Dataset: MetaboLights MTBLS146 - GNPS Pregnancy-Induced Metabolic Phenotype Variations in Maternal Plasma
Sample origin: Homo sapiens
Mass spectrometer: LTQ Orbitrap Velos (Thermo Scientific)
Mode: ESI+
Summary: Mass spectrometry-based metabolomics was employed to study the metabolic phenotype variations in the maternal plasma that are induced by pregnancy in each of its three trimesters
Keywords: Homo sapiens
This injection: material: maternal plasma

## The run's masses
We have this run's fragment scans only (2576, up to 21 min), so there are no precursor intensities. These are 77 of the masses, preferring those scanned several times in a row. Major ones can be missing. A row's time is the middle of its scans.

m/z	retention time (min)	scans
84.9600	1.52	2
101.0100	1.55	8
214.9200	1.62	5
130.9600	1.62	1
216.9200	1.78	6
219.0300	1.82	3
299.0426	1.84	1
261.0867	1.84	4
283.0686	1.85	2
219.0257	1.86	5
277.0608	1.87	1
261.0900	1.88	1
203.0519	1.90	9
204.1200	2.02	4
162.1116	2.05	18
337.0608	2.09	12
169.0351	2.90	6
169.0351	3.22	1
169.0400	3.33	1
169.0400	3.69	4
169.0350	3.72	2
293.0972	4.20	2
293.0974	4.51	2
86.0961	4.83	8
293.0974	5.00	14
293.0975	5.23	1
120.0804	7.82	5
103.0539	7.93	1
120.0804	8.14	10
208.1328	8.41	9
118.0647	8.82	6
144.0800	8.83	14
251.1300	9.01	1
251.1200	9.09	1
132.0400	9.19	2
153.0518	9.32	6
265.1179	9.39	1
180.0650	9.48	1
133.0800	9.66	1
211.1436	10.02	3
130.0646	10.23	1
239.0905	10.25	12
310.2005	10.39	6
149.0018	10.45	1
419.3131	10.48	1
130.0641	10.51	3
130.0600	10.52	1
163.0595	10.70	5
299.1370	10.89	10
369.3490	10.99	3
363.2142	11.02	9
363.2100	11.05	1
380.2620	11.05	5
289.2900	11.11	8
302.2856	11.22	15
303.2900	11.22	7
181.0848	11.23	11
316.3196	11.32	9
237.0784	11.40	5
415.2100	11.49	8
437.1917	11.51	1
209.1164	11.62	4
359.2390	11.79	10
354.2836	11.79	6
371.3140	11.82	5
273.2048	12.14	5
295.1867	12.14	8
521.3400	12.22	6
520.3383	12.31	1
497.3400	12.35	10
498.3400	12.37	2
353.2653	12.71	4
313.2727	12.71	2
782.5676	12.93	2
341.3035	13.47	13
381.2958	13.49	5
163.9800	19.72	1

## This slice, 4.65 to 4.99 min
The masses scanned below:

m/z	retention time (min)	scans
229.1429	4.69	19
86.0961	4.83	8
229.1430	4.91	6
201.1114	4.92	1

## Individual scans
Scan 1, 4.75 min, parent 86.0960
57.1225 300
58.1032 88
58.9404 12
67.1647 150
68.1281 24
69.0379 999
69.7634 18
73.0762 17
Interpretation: Composition C5H12N+; not identified further. A better scan would help confirm this. Much of the strong signal is not assigned to this ion.

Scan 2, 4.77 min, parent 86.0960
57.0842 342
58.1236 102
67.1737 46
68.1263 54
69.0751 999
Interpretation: Tentative composition C5H12N+. A better scan would help confirm this. Much of the strong signal is not assigned to this ion.

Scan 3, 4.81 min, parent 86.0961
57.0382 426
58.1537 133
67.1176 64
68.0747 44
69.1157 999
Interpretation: Tentative composition C5H12N+. A better scan would help confirm this. Much of the strong signal is not assigned to this ion.

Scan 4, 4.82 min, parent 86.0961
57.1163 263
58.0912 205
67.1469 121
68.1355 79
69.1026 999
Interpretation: Tentative composition C5H12N+. A better scan would help confirm this. Much of the strong signal is not assigned to this ion.

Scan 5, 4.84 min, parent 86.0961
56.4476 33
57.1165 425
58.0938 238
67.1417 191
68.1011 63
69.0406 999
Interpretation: Tentative composition C5H12N+. A better scan would help confirm this. Much of the strong signal is not assigned to this ion.

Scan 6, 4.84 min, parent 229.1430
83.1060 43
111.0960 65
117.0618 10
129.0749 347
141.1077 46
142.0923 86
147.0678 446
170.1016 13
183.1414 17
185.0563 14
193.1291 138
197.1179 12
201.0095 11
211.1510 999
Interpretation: Tentative composition C12H21O4+. A better scan would help confirm this. Much of the strong signal is not assigned to this ion.

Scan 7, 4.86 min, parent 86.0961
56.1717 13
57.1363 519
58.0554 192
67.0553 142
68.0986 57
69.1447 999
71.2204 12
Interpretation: Tentative composition C5H12N+. A better scan would help confirm this. Much of the strong signal is not assigned to this ion.

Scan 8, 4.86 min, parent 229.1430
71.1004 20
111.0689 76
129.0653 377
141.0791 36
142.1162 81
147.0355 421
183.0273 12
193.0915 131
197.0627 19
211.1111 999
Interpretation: Tentative composition C12H21O4+. A better scan would help confirm this. Much of the strong signal is not assigned to this ion.

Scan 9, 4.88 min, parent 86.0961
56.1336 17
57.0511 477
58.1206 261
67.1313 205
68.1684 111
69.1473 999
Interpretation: Tentative composition C5H12N+. A better scan would help confirm this. Much of the strong signal is not assigned to this ion.

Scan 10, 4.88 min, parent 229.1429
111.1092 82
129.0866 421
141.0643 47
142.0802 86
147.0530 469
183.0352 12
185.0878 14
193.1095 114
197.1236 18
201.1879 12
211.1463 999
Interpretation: Composition C12H21O4+; not identified further. A better scan would help confirm this. Much of the strong signal is not assigned to this ion.

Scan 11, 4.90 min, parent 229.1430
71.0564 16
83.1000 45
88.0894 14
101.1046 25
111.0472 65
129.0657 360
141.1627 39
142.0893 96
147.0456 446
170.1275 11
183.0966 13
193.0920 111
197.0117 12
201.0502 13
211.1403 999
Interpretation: Composition C12H21O4+; not identified further. A better scan would help confirm this. Much of the strong signal is not assigned to this ion.

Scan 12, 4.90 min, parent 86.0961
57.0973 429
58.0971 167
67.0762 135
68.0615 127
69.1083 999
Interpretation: Tentative composition C5H12N+. A better scan would help confirm this. Much of the strong signal is not assigned to this ion.

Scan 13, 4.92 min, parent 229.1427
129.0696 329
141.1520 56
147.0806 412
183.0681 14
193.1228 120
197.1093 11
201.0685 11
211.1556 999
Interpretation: Tentative composition C12H21O4+. A better scan would help confirm this. Much of the strong signal is not assigned to this ion.

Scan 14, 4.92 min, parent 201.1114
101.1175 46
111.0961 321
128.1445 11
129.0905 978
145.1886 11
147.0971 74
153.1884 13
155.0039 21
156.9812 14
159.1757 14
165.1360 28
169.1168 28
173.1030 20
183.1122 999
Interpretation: Tentative composition C10H17O4+. A better scan would help confirm this. Much of the strong signal is not assigned to this ion.

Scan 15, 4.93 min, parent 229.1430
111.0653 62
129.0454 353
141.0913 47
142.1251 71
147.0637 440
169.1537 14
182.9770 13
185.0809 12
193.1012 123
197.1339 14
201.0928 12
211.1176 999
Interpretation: Tentative composition C12H21O4+. A better scan would help confirm this. Much of the strong signal is not assigned to this ion.

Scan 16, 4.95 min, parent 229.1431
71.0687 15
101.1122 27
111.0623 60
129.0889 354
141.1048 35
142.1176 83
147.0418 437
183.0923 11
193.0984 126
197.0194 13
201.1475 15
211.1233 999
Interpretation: Tentative composition C12H21O4+. A better scan would help confirm this. Much of the strong signal is not assigned to this ion.

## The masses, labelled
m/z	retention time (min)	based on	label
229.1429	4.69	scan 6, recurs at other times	tentatively C12H21O4+ (the spectrum may be mixed) (perhaps background, or a peak's tail)
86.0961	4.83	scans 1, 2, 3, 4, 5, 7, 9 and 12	probably C5H12N+ (the spectrum may be mixed)
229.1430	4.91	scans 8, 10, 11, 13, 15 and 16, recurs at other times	tentatively C12H21O4+ (the spectrum may be mixed) (perhaps background, or a peak's tail)
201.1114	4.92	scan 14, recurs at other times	tentatively C10H17O4+ (the spectrum may be mixed) (perhaps background, or a peak's tail)